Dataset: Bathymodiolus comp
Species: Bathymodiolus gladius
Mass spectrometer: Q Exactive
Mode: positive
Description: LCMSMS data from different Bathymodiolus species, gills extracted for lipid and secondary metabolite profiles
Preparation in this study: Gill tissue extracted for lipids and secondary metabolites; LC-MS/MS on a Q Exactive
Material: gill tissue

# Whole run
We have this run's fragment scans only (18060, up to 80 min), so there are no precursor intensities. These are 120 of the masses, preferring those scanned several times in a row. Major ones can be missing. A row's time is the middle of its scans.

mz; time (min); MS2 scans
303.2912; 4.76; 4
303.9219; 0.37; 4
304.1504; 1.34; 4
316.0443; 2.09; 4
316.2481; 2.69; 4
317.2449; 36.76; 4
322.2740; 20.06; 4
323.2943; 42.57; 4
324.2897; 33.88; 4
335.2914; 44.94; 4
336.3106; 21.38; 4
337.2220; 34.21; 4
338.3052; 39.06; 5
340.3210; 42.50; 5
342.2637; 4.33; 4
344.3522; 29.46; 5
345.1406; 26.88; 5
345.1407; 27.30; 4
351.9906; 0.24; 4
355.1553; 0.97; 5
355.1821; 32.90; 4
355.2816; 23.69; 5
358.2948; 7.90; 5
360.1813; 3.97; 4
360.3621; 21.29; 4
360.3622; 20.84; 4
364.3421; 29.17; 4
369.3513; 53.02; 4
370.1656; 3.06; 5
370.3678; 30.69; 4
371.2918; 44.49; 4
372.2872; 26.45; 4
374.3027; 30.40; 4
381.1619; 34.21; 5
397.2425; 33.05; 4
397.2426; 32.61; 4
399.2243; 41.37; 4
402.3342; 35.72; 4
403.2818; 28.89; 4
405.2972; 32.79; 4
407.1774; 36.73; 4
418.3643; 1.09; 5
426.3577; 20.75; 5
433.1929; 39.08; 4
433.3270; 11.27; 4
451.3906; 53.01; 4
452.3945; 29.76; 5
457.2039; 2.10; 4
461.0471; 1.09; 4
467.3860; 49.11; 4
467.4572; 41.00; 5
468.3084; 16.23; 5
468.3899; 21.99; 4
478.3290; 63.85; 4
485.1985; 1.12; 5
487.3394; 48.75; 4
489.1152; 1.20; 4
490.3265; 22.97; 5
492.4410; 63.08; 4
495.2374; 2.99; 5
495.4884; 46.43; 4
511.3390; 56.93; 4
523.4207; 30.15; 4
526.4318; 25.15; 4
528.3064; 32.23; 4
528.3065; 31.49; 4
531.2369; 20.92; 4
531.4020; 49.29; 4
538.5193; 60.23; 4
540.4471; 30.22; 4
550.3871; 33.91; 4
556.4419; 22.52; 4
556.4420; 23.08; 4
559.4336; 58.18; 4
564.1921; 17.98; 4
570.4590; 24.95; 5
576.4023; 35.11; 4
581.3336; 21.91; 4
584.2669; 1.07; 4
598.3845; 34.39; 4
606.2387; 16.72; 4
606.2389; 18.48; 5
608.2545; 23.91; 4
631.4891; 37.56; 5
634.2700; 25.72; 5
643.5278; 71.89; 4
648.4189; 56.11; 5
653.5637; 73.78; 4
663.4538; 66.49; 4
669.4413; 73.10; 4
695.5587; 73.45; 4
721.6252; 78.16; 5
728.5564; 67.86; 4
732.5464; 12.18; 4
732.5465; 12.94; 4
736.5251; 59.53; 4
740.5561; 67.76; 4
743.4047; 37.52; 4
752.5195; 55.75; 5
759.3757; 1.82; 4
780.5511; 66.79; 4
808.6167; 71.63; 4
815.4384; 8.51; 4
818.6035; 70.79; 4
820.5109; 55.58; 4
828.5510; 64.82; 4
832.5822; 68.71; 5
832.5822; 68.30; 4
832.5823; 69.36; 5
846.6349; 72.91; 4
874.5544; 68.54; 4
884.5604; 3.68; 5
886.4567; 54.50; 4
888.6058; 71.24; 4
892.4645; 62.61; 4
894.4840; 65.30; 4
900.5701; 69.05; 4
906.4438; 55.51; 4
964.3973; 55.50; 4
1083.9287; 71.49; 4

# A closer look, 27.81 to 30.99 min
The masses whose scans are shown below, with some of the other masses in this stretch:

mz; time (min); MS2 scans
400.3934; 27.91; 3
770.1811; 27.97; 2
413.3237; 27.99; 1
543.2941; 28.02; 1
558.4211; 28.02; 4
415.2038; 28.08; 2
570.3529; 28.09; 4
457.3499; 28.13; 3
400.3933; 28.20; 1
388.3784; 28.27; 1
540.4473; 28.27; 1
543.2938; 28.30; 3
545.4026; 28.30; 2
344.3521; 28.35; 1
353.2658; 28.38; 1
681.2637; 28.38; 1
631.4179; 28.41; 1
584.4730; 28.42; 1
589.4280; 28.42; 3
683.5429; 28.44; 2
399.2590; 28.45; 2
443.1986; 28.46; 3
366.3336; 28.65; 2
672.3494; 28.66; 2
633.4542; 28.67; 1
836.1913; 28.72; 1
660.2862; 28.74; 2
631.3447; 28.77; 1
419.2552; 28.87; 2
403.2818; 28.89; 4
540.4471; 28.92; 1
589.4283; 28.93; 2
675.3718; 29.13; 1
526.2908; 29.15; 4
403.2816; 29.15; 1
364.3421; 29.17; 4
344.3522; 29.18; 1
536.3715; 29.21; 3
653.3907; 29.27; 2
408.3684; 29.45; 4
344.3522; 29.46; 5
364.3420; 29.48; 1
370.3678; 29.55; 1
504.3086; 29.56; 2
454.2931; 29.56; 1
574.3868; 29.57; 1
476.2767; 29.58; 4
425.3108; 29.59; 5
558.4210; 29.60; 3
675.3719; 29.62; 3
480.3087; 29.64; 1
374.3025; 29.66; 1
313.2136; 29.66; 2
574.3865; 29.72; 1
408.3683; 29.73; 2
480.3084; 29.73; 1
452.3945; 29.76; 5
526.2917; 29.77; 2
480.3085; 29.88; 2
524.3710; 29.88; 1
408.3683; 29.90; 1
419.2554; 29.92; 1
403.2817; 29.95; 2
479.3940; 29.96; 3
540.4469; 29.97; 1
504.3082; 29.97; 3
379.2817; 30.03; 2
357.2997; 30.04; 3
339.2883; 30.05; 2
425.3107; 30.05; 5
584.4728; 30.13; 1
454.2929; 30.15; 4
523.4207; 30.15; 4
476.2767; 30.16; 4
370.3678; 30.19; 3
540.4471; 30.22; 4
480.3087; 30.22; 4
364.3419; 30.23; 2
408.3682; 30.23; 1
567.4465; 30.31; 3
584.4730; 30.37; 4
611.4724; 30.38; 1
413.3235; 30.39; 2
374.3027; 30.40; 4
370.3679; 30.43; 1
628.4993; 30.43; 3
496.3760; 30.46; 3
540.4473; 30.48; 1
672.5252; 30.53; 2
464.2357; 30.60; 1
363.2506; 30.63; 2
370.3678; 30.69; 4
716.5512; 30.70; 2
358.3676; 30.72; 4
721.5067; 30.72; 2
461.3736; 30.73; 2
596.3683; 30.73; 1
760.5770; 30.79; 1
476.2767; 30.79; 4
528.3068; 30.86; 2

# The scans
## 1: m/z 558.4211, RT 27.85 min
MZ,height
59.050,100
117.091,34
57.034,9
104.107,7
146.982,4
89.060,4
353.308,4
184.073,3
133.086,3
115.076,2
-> [M+NH4]+ of C27H56O10; best candidate, uncertain: PPG (9), CC(O)COC(C)COC(C)COC(C)COC(C)COC(C)COC(C)COC(C)COC(C)CO. Class: Organooxygen compounds.
Fragment ions: m/z 117.091 C6H13O2+ | m/z 59.050 C3H7O+ | m/z 57.034 C3H5O+
Possible structures for C27H56O10 [M+NH4]+ (probability): PPG (9), CC(O)COC(C)COC(C)COC(C)COC(C)COC(C)COC(C)COC(C)COC(C)CO, p=0.57 | other, p=0.43

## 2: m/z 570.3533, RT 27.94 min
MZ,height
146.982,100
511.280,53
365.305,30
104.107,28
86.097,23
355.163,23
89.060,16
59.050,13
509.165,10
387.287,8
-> C28H54NNaO7P+; most likely C28H54NO7P as [M+Na]+. No structure assigned.
Fragment ions: m/z 511.280 C25H45NaO7P+ (C3H9N lost) | m/z 365.305 C23H41O3+ | m/z 146.982 C2H5NaO4P+ | m/z 104.107 C5H14NO+ | m/z 86.097 C5H12N+ | m/z 59.050 C3H7O+

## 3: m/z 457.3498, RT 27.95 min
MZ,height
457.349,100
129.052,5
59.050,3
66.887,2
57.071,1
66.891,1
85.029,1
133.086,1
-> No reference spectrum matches. No confident formula. Fragments with one fitting formula: 133.086 C6H13O3+, 85.029 C4H5O2+, 57.071 C4H9+.

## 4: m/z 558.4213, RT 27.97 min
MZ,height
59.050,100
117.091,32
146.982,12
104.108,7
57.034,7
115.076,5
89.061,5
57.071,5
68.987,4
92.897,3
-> [M+NH4]+ of C27H56O10; best candidate, uncertain: PPG (9), CC(O)COC(C)COC(C)COC(C)COC(C)COC(C)COC(C)COC(C)COC(C)CO. Class: Organooxygen compounds.
Fragment ions: m/z 117.091 C6H13O2+ | m/z 115.076 C6H11O2+ | m/z 89.061 C4H9O2+ | m/z 59.050 C3H7O+ | m/z 57.071 C4H9+ | m/z 57.034 C3H5O+
Possible structures for C27H56O10 [M+NH4]+ (probability): PPG (9), CC(O)COC(C)COC(C)COC(C)COC(C)COC(C)COC(C)COC(C)COC(C)CO, p=0.57 | other, p=0.43

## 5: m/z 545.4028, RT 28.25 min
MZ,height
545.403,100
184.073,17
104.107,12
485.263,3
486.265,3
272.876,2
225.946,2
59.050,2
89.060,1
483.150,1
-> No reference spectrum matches. No confident formula. Fragments with one fitting formula: 104.107 C5H14NO+, 89.060 C4H9O2+. Commonly read as 104.107 (choline), though other structures fit.

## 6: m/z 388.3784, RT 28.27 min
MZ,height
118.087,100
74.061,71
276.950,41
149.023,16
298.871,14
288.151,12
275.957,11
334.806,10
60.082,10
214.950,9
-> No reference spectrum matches. No confident formula. Fragments with one fitting formula: 118.087 C5H12NO2+, 74.061 C3H8NO+.

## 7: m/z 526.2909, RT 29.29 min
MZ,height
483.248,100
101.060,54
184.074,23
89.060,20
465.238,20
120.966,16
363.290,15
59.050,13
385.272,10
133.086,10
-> Composition C25H46NNaO7P+; not identified further. Class: Glycerophospholipids.
Fragment ions: m/z 465.238 C23H39NaO6P+ (C2H7NO lost) | m/z 385.272 C23H38NaO3+ | m/z 363.290 C23H39O3+ | m/z 101.060 C5H9O2+ | m/z 59.050 C3H7O+

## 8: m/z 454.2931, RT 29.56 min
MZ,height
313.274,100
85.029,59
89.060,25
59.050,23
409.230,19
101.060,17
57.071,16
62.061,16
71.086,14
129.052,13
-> lysophosphatidylethanolamine; LPE 16:0; C21H44NO7P; [M+H]+. The spectrum gives chain length, not branching or attachment site.
Fragment ions: m/z 101.060 C5H9O2+ | m/z 89.060 C4H9O2+ | m/z 85.029 C4H5O2+ | m/z 71.086 C5H11+ | m/z 62.061 C2H8NO+ | m/z 59.050 C3H7O+ | m/z 57.071 C4H9+

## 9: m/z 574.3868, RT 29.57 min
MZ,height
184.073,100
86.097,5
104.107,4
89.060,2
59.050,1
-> Fragments are those of a lysophosphatidylcholine. Mass fits LPC 22:3, C30H56NO7P, as [M+H]+. Double-bond position and branching are not determined.
Fragment ions: m/z 184.073 C5H15NO4P+ | m/z 104.107 C5H14NO+ | m/z 86.097 C5H12N+

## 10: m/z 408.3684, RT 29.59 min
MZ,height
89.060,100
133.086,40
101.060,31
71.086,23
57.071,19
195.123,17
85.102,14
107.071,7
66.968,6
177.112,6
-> C22H50NO5+; most likely C22H46O5 as [M+NH4]+. No structure assigned. Class: Organooxygen compounds.
Fragment ions: m/z 195.123 C8H19O5+ | m/z 107.071 C4H11O3+ | m/z 101.060 C5H9O2+ | m/z 85.102 C6H13+ | m/z 71.086 C5H11+ | m/z 57.071 C4H9+
Possible structures for C22H46O5 [M+NH4]+ (probability): 2-[2-[2-(2-tetradecoxyethoxy)ethoxy]ethoxy]ethanol, CCCCCCCCCCCCCCOCCOCCOCCOCCO, p=0.45 | other, p=0.55

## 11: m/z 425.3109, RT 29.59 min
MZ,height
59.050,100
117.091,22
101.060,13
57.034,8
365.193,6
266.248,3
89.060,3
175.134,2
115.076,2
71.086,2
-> Putatively PPG (7) (C21H44O8, [M+H]+): CC(O)COC(C)COC(C)COC(C)COC(C)COC(C)COC(C)CO Isomers are not excluded. Compound class: Organic oxygen compounds > Organooxygen compounds.
Fragment ions: m/z 175.134 C9H19O3+ | m/z 117.091 C6H13O2+ | m/z 115.076 C6H11O2+ | m/z 89.060 C4H9O2+ (*COC(C)CO) | m/z 59.050 C3H7O+ | m/z 57.034 C3H5O+

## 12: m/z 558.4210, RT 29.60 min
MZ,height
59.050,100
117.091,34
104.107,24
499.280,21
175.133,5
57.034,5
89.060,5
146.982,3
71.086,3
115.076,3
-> Composition C27H60NO10+; not identified further.
Fragment ions: m/z 175.133 C9H19O3+ | m/z 117.091 C6H13O2+ | m/z 89.060 C4H9O2+ | m/z 59.050 C3H7O+ | m/z 57.034 C3H5O+

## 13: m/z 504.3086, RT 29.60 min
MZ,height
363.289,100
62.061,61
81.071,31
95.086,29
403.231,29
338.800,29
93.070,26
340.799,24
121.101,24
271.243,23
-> Level 3: LPE 20:3 | C25H46NO7P | [M+H]+. Double-bond position and branching are not determined.
Fragment ions: m/z 271.243 C20H31+ | m/z 121.101 C9H13+ | m/z 95.086 C7H11+ | m/z 93.070 C7H9+ | m/z 81.071 C6H9+ | m/z 62.061 C2H8NO+

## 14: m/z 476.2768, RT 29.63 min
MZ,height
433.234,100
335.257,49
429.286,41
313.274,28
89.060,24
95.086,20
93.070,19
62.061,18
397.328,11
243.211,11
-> Level 3: LPE 18:3 | C23H42NO7P | [M+H]+. Double-bond position and branching are not determined.
Fragment ions: m/z 243.211 C18H27+ | m/z 95.086 C7H11+ | m/z 93.070 C7H9+ | m/z 89.060 C4H9O2+ | m/z 62.061 C2H8NO+

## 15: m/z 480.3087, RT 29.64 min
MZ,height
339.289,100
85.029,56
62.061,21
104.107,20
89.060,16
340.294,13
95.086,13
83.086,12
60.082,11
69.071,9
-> Fragments are those of a lysophosphatidylethanolamine. Mass fits LPE 18:1, C23H46NO7P, as [M+H]+. The chain is known only by its carbons and double bonds.
Fragment ions: m/z 95.086 C7H11+ | m/z 89.060 C4H9O2+ | m/z 85.029 C4H5O2+ | m/z 83.086 C6H11+ | m/z 69.071 C5H9+ | m/z 62.061 C2H8NO+

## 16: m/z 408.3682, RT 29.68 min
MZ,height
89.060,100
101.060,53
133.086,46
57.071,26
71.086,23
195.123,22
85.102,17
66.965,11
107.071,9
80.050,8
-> C22H50NO5+; most likely C22H46O5 as [M+NH4]+. No structure assigned. Class: Organooxygen compounds.
Fragment ions: m/z 195.123 C8H19O5+ | m/z 107.071 C4H11O3+ | m/z 101.060 C5H9O2+ | m/z 85.102 C6H13+ | m/z 71.086 C5H11+ | m/z 57.071 C4H9+
Possible structures for C22H46O5 [M+NH4]+ (probability): 2-[2-[2-(2-tetradecoxyethoxy)ethoxy]ethoxy]ethanol, CCCCCCCCCCCCCCOCCOCCOCCOCCO, p=0.45 | other, p=0.55

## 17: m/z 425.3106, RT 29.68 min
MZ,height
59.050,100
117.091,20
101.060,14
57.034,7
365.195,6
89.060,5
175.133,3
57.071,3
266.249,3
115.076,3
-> Putatively PPG (7) (C21H44O8, [M+H]+): CC(O)COC(C)COC(C)COC(C)COC(C)COC(C)COC(C)CO. Compound class: Organic oxygen compounds / Organooxygen compounds.
Fragment ions: m/z 175.133 C9H19O3+ | m/z 117.091 C6H13O2+ | m/z 115.076 C6H11O2+ | m/z 89.060 C4H9O2+ (*COC(C)CO) | m/z 59.050 C3H7O+ | m/z 57.034 C3H5O+

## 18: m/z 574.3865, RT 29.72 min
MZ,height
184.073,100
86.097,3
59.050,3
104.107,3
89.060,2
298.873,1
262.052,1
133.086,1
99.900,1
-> Lipid: LPC 22:3 (C30H56NO7P, [M+H]+). Double-bond position and branching are not determined.
Fragment ions: m/z 184.073 C5H15NO4P+

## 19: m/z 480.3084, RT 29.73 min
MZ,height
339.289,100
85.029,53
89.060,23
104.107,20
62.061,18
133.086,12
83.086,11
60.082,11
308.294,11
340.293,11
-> Fragments are those of a lysophosphatidylethanolamine. Mass fits LPE 18:1, C23H46NO7P, as [M+H]+. Double-bond position and branching are not determined.
Fragment ions: m/z 133.086 C6H13O3+ | m/z 89.060 C4H9O2+ | m/z 85.029 C4H5O2+ | m/z 83.086 C6H11+ | m/z 62.061 C2H8NO+

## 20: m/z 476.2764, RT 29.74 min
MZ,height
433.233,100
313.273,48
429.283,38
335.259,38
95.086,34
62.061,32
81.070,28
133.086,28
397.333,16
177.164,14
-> LPE 18:3, C23H42NO7P, [M+H]+; lysophosphatidylethanolamine by its class-specific fragments. The chain is known only by its carbons and double bonds.
Fragment ions: m/z 335.259 C21H35O3+ | m/z 177.164 C13H21+ | m/z 133.086 C6H13O3+ | m/z 95.086 C7H11+ | m/z 81.070 C6H9+ | m/z 62.061 C2H8NO+

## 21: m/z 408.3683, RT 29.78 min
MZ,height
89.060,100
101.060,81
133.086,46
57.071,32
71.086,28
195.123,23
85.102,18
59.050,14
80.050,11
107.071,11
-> C22H50NO5+; most likely C22H46O5 as [M+NH4]+. No structure assigned. Class: Organooxygen compounds.
Fragment ions: m/z 195.123 C8H19O5+ | m/z 107.071 C4H11O3+ | m/z 101.060 C5H9O2+ | m/z 85.102 C6H13+ | m/z 71.086 C5H11+ | m/z 59.050 C3H7O+ | m/z 57.071 C4H9+
Possible structures for C22H46O5 [M+NH4]+ (probability): 2-[2-[2-(2-tetradecoxyethoxy)ethoxy]ethoxy]ethanol, CCCCCCCCCCCCCCOCCOCCOCCOCCO, p=0.45 | other, p=0.55

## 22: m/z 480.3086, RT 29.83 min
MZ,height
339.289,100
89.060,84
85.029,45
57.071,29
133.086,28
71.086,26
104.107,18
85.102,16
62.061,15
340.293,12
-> LPE 18:1, C23H46NO7P, [M+H]+; lysophosphatidylethanolamine by its class-specific fragments.
Fragment ions: m/z 133.086 C6H13O3+ | m/z 89.060 C4H9O2+ | m/z 85.102 C6H13+ | m/z 85.029 C4H5O2+ | m/z 71.086 C5H11+ | m/z 62.061 C2H8NO+ | m/z 57.071 C4H9+

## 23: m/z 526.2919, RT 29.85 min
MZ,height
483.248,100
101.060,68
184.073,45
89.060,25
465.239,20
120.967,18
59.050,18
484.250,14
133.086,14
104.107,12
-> Composition C25H46NNaO7P+; not identified further. Class: Glycerophospholipids.
Fragment ions: m/z 483.248 C23H41NaO7P+ (C2H5N lost) | m/z 465.239 C23H39NaO6P+ (C2H7NO lost) | m/z 104.107 C5H14NO+ | m/z 101.060 C5H9O2+ | m/z 59.050 C3H7O+

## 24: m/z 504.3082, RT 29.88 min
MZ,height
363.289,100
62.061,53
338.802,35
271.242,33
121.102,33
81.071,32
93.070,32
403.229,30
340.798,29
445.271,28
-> Fragments are those of a lysophosphatidylethanolamine. Mass fits LPE 20:3, C25H46NO7P, as [M+H]+. The chain is known only by its carbons and double bonds.
Fragment ions: m/z 403.229 C23H34NO3P+• | m/z 363.289 C23H39O3+ | m/z 121.102 C9H13+ | m/z 93.070 C7H9+ | m/z 81.071 C6H9+ | m/z 62.061 C2H8NO+

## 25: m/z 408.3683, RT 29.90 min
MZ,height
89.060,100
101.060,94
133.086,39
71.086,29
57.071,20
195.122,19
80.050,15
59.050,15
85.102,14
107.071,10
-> C22H50NO5+; most likely C22H46O5 as [M+NH4]+. No structure assigned. Class: Organooxygen compounds.
Fragment ions: m/z 107.071 C4H11O3+ | m/z 101.060 C5H9O2+ | m/z 85.102 C6H13+ | m/z 71.086 C5H11+ | m/z 59.050 C3H7O+ | m/z 57.071 C4H9+
Possible structures for C22H46O5 [M+NH4]+ (probability): 2-[2-[2-(2-tetradecoxyethoxy)ethoxy]ethoxy]ethanol, CCCCCCCCCCCCCCOCCOCCOCCOCCO, p=0.45 | other, p=0.55

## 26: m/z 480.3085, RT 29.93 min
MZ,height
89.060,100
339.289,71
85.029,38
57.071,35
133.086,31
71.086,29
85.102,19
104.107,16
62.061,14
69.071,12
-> lysophosphatidylethanolamine; LPE 18:1; C23H46NO7P; [M+H]+. The chain is known only by its carbons and double bonds.
Fragment ions: m/z 339.289 C21H39O3+ | m/z 133.086 C6H13O3+ | m/z 89.060 C4H9O2+ | m/z 85.102 C6H13+ | m/z 85.029 C4H5O2+ | m/z 71.086 C5H11+ | m/z 69.071 C5H9+ | m/z 62.061 C2H8NO+ | m/z 57.071 C4H9+

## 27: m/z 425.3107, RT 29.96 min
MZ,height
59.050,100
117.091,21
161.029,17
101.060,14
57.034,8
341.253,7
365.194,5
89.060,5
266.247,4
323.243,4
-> [M+H]+ of C21H44O8: PPG (7), CC(O)COC(C)COC(C)COC(C)COC(C)COC(C)COC(C)CO, or an isomer much like it. Class: Organooxygen compounds.
Fragment ions: m/z 117.091 C6H13O2+ | m/z 101.060 C5H9O2+ | m/z 89.060 C4H9O2+ | m/z 59.050 C3H7O+ | m/z 57.034 C3H5O+
Possible structures for C21H44O8 [M+H]+ (probability): PPG (7), CC(O)COC(C)COC(C)COC(C)COC(C)COC(C)COC(C)CO, p=0.27 | CC(O)COCC(C)OCC(C)OCC(C)OCC(C)OCC(C)OCC(C)O, p=0.06 | other, p=0.67

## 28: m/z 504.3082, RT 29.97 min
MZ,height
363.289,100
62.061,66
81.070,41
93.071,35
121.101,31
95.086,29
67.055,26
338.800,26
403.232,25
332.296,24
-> Fragments are those of a lysophosphatidylethanolamine. Mass fits LPE 20:3, C25H46NO7P, as [M+H]+. Double-bond position and branching are not determined.
Fragment ions: m/z 332.296 C22H38NO+ | m/z 121.101 C9H13+ | m/z 95.086 C7H11+ | m/z 93.071 C7H9+ | m/z 81.070 C6H9+ | m/z 67.055 C5H7+ | m/z 62.061 C2H8NO+

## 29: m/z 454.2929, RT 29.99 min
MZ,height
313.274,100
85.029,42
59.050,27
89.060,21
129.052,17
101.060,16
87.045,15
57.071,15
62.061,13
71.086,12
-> LPE 16:0, C21H44NO7P, [M+H]+; lysophosphatidylethanolamine by its class-specific fragments. Branching and the place of the chain on the backbone are not determined.
Fragment ions: m/z 313.274 C19H37O3+ | m/z 101.060 C5H9O2+ | m/z 89.060 C4H9O2+ | m/z 87.045 C4H7O2+ | m/z 85.029 C4H5O2+ | m/z 71.086 C5H11+ | m/z 62.061 C2H8NO+ | m/z 59.050 C3H7O+ | m/z 57.071 C4H9+

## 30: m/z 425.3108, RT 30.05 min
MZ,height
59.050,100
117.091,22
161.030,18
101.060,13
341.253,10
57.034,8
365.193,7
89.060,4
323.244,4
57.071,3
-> [M+H]+ of C21H44O8: PPG (7), CC(O)COC(C)COC(C)COC(C)COC(C)COC(C)COC(C)CO, or an isomer much like it. Class: Organooxygen compounds.
Fragment ions: m/z 117.091 C6H13O2+ | m/z 101.060 C5H9O2+ | m/z 89.060 C4H9O2+ | m/z 59.050 C3H7O+ | m/z 57.034 C3H5O+
Possible structures for C21H44O8 [M+H]+ (probability): PPG (7), CC(O)COC(C)COC(C)COC(C)COC(C)COC(C)COC(C)CO, p=0.27 | CC(O)COCC(C)OCC(C)OCC(C)OCC(C)OCC(C)OCC(C)O, p=0.06 | other, p=0.67

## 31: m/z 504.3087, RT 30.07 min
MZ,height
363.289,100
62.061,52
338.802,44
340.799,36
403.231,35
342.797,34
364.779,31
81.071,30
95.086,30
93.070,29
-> Fragments are those of a lysophosphatidylethanolamine. Mass fits LPE 20:3, C25H46NO7P, as [M+H]+.
Fragment ions: m/z 95.086 C7H11+ | m/z 93.070 C7H9+ | m/z 81.071 C6H9+ | m/z 62.061 C2H8NO+

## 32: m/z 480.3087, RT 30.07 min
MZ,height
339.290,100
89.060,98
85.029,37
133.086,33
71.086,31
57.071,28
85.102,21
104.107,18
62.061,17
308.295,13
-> LPE 18:1, C23H46NO7P, [M+H]+; lysophosphatidylethanolamine by its class-specific fragments.
Fragment ions: m/z 339.290 C21H39O3+ | m/z 308.295 C20H38NO+ | m/z 133.086 C6H13O3+ | m/z 89.060 C4H9O2+ | m/z 85.102 C6H13+ | m/z 85.029 C4H5O2+ | m/z 71.086 C5H11+ | m/z 62.061 C2H8NO+ | m/z 57.071 C4H9+

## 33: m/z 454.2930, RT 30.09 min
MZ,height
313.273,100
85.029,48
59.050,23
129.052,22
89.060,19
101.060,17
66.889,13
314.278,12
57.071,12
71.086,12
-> LPE 16:0, C21H44NO7P, [M+H]+; lysophosphatidylethanolamine by its class-specific fragments.
Fragment ions: m/z 101.060 C5H9O2+ | m/z 89.060 C4H9O2+ | m/z 85.029 C4H5O2+ | m/z 71.086 C5H11+ | m/z 59.050 C3H7O+ | m/z 57.071 C4H9+

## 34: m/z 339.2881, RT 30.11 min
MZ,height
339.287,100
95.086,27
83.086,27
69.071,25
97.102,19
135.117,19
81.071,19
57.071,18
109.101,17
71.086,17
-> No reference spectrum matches. No confident formula. Fragments with one fitting formula: 109.101 C8H13+, 97.102 C7H13+, 95.086 C7H11+, 83.086 C6H11+, 81.071 C6H9+, 71.086 C5H11+.

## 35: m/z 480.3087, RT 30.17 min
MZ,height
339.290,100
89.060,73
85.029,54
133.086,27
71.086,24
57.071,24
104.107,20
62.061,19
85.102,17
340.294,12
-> Level 3: LPE 18:1 | C23H46NO7P | [M+H]+. The chain is known only by its carbons and double bonds.
Fragment ions: m/z 339.290 C21H39O3+ | m/z 133.086 C6H13O3+ | m/z 89.060 C4H9O2+ | m/z 85.102 C6H13+ | m/z 85.029 C4H5O2+ | m/z 71.086 C5H11+ | m/z 62.061 C2H8NO+ | m/z 57.071 C4H9+

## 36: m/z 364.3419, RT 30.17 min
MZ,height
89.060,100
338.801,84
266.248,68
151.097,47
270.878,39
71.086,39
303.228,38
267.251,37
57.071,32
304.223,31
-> Tentative composition C20H46NO4+. The call may need more than this one scan.

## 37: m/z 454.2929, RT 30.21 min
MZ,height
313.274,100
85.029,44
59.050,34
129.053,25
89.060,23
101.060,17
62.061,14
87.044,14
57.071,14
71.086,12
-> Lipid: LPE 16:0 (C21H44NO7P, [M+H]+). The spectrum gives chain length, not branching or attachment site.
Fragment ions: m/z 101.060 C5H9O2+ | m/z 89.060 C4H9O2+ | m/z 87.044 C4H7O2+ | m/z 85.029 C4H5O2+ | m/z 71.086 C5H11+ | m/z 62.061 C2H8NO+ | m/z 59.050 C3H7O+ | m/z 57.071 C4H9+

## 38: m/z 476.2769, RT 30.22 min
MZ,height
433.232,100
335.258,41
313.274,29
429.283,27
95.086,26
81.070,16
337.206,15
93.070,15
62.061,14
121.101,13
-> LPE 18:3, C23H42NO7P, [M+H]+; lysophosphatidylethanolamine by its class-specific fragments. The chain is known only by its carbons and double bonds.
Fragment ions: m/z 121.101 C9H13+ | m/z 95.086 C7H11+ | m/z 93.070 C7H9+ | m/z 81.070 C6H9+ | m/z 62.061 C2H8NO+

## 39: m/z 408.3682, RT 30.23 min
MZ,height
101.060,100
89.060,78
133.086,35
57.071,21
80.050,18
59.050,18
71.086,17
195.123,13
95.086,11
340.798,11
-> C22H50NO5+; most likely C22H46O5 as [M+NH4]+. No structure assigned.
Fragment ions: m/z 195.123 C8H19O5+ | m/z 101.060 C5H9O2+ | m/z 95.086 C7H11+ | m/z 71.086 C5H11+ | m/z 59.050 C3H7O+ | m/z 57.071 C4H9+
Possible structures for C22H46O5 [M+NH4]+ (probability): 2-[2-[2-(2-tetradecoxyethoxy)ethoxy]ethoxy]ethanol, CCCCCCCCCCCCCCOCCOCCOCCOCCO, p=0.45 | other, p=0.55

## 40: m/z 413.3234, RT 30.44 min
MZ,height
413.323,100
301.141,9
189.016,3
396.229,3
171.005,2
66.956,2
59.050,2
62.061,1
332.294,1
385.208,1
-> Tentative composition C22H46NaO5+. This ion alone may not settle the call.

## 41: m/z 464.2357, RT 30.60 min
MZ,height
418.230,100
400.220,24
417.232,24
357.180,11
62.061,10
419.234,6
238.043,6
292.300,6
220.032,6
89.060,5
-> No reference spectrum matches. No confident formula. Precursor loses CH2O2 + H2O to 400.220. Fragments with one fitting formula: 89.060 C4H9O2+.

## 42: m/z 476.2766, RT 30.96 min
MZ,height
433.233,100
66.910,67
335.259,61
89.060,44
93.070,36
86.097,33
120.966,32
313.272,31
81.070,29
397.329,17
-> Tentatively the lipid LPE 16:0 (C21H44NO7P, [M+Na]+).
Fragment ions: m/z 433.233 C19H39NaO7P+ (C2H5N lost) | m/z 93.070 C7H9+ | m/z 89.060 C4H9O2+ | m/z 86.097 C5H12N+ | m/z 81.070 C6H9+

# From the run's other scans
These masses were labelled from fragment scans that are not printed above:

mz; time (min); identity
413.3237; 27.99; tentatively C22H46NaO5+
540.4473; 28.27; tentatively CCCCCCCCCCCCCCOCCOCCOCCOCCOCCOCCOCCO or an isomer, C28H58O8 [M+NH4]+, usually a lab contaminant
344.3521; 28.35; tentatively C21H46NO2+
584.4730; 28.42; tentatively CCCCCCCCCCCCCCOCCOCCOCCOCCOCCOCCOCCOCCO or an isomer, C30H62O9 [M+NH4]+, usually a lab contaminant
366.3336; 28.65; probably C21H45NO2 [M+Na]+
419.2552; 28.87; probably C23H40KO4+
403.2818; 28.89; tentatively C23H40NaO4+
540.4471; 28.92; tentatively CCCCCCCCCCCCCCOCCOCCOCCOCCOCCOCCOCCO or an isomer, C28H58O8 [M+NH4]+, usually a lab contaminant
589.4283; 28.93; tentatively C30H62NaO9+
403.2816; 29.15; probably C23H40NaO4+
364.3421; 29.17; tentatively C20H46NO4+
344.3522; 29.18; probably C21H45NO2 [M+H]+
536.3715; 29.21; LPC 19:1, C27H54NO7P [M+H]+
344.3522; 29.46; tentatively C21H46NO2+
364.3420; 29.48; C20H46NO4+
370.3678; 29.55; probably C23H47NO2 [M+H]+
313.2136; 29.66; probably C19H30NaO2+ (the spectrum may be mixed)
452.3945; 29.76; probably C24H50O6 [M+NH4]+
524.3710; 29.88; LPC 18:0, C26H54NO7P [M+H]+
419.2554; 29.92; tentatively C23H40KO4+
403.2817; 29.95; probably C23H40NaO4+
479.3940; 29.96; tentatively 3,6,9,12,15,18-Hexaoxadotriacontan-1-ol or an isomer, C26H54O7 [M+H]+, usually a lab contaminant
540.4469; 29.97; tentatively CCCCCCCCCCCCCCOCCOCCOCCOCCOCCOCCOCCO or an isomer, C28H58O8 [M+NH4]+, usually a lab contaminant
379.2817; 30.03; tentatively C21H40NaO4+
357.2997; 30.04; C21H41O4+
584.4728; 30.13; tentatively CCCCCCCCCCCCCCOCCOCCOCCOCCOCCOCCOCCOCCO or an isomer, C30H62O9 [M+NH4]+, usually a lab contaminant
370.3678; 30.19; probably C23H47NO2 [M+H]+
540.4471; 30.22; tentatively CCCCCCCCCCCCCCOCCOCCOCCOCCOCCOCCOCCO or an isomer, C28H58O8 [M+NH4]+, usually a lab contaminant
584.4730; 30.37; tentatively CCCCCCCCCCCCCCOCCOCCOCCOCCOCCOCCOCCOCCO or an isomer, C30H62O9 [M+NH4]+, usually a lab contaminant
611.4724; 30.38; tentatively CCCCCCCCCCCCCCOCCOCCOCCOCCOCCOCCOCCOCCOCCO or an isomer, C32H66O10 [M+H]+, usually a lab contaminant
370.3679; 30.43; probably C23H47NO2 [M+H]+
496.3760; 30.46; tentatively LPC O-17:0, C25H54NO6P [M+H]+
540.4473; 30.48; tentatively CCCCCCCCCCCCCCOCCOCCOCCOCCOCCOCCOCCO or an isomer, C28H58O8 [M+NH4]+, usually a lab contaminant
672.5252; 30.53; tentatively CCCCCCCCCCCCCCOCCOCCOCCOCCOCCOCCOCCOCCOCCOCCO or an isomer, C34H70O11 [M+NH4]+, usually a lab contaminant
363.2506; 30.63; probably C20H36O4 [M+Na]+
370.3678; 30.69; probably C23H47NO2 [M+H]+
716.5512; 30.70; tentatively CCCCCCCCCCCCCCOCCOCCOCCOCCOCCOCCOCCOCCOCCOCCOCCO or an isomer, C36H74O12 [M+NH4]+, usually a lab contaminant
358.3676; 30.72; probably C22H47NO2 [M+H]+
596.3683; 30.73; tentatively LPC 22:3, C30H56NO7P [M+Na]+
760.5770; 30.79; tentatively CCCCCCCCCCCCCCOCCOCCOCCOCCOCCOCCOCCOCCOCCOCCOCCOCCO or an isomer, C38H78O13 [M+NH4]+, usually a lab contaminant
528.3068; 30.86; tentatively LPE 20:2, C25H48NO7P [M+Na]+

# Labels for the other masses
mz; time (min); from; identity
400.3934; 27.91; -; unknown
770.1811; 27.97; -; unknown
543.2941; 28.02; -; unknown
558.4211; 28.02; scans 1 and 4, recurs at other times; tentatively PPG (9), C27H56O10 [M+NH4]+, usually a lab contaminant (perhaps background, or a peak's tail)
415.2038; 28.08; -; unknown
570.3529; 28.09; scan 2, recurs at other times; probably C28H54NO7P [M+Na]+ (perhaps background, or a peak's tail)
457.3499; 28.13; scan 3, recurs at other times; unknown (perhaps background, or a peak's tail)
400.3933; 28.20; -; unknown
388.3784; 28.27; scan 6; unknown
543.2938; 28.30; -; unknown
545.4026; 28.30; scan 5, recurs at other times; unknown (perhaps background, or a peak's tail)
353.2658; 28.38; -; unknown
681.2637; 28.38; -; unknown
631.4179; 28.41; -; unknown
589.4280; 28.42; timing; probably [M+Na]+ of the molecule that gives 584.4730 (tentatively CCCCCCCCCCCCCCOCCOCCOCCOCCOCCOCCOCCOCCO or an isomer), usually a lab contaminant
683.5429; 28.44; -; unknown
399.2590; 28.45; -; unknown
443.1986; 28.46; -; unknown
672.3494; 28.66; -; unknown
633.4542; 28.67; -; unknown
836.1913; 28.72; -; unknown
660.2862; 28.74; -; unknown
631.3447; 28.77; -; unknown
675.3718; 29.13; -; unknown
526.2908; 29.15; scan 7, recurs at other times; C25H46NNaO7P+ (perhaps background, or a peak's tail)
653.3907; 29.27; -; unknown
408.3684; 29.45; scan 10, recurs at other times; probably C22H46O5 [M+NH4]+ (perhaps background, or a peak's tail)
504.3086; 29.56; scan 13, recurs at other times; LPE 20:3, C25H46NO7P [M+H]+ (perhaps background, or a peak's tail)
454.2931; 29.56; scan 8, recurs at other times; LPE 16:0, C21H44NO7P [M+H]+ (perhaps background, or a peak's tail)
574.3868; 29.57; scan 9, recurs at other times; LPC 22:3, C30H56NO7P [M+H]+ (perhaps background, or a peak's tail)
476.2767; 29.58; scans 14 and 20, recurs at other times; LPE 18:3, C23H42NO7P [M+H]+ (perhaps background, or a peak's tail)
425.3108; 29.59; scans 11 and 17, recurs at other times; putatively PPG (7), C21H44O8 [M+H]+, usually a lab contaminant (perhaps background, or a peak's tail)
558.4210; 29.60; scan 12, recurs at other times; C27H60NO10+ (perhaps background, or a peak's tail)
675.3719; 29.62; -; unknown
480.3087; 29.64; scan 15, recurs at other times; LPE 18:1, C23H46NO7P [M+H]+ (perhaps background, or a peak's tail)
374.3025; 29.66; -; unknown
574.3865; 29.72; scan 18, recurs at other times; LPC 22:3, C30H56NO7P [M+H]+ (perhaps background, or a peak's tail)
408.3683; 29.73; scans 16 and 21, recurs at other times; probably C22H46O5 [M+NH4]+ (perhaps background, or a peak's tail)
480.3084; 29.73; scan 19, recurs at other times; LPE 18:1, C23H46NO7P [M+H]+ (perhaps background, or a peak's tail)
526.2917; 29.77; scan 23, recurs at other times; C25H46NNaO7P+ (perhaps background, or a peak's tail)
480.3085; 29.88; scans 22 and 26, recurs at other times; LPE 18:1, C23H46NO7P [M+H]+ (perhaps background, or a peak's tail)
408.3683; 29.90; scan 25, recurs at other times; probably C22H46O5 [M+NH4]+ (perhaps background, or a peak's tail)
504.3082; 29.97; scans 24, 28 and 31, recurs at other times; LPE 20:3, C25H46NO7P [M+H]+ (perhaps background, or a peak's tail)
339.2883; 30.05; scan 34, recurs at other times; unknown (perhaps background, or a peak's tail)
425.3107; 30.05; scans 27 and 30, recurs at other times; PPG (7) or an isomer, C21H44O8 [M+H]+, usually a lab contaminant (perhaps background, or a peak's tail)
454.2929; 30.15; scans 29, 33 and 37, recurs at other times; LPE 16:0, C21H44NO7P [M+H]+ (perhaps background, or a peak's tail)
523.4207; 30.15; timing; probably [M+H]+ of the molecule that gives 540.4471 (tentatively CCCCCCCCCCCCCCOCCOCCOCCOCCOCCOCCOCCO or an isomer), usually a lab contaminant
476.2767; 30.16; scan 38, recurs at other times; LPE 18:3, C23H42NO7P [M+H]+ (perhaps background, or a peak's tail)
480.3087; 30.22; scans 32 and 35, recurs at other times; LPE 18:1, C23H46NO7P [M+H]+ (perhaps background, or a peak's tail)
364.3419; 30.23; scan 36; tentatively C20H46NO4+
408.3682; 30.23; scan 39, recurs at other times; probably C22H46O5 [M+NH4]+ (perhaps background, or a peak's tail)
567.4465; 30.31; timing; probably [M+H]+ of the molecule that gives 584.4730 (tentatively CCCCCCCCCCCCCCOCCOCCOCCOCCOCCOCCOCCOCCO or an isomer), usually a lab contaminant
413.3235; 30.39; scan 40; tentatively C22H46NaO5+
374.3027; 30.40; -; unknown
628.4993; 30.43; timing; probably [M+NH4]+ of the molecule that gives 611.4724 (tentatively CCCCCCCCCCCCCCOCCOCCOCCOCCOCCOCCOCCOCCOCCO or an isomer), usually a lab contaminant
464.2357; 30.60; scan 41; unknown
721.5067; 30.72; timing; probably [M+Na]+ of the molecule that gives 716.5512 (C36H74O12), usually a lab contaminant
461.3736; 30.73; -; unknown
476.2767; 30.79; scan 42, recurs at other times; tentatively LPE 16:0, C21H44NO7P [M+Na]+ (perhaps background, or a peak's tail)

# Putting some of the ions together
- At 28.42 min, 2 masses probably come from one molecule, tentatively CCCCCCCCCCCCCCOCCOCCOCCOCCOCCOCCOCCOCCO or an isomer (C30H62O9), usually a lab contaminant: 584.4730 [M+NH4]+ and 589.4280 [M+Na]+.
- At 30.22 min, 2 masses probably come from one molecule, tentatively CCCCCCCCCCCCCCOCCOCCOCCOCCOCCOCCOCCO or an isomer (C28H58O8), usually a lab contaminant: 540.4471 [M+NH4]+ and 523.4207 [M+H]+.
- At 30.37 min, 2 masses probably come from one molecule, tentatively CCCCCCCCCCCCCCOCCOCCOCCOCCOCCOCCOCCOCCO or an isomer (C30H62O9), usually a lab contaminant: 584.4730 [M+NH4]+ and 567.4465 [M+H]+.
- At 30.38 min, 2 masses probably come from one molecule, tentatively CCCCCCCCCCCCCCOCCOCCOCCOCCOCCOCCOCCOCCOCCO or an isomer (C32H66O10), usually a lab contaminant: 611.4724 [M+H]+ and 628.4993 [M+NH4]+.
- At 30.70 min, 2 masses probably come from one molecule, tentatively CCCCCCCCCCCCCCOCCOCCOCCOCCOCCOCCOCCOCCOCCOCCOCCO or an isomer (C36H74O12), usually a lab contaminant: 716.5512 [M+NH4]+ and 721.5067 [M+Na]+.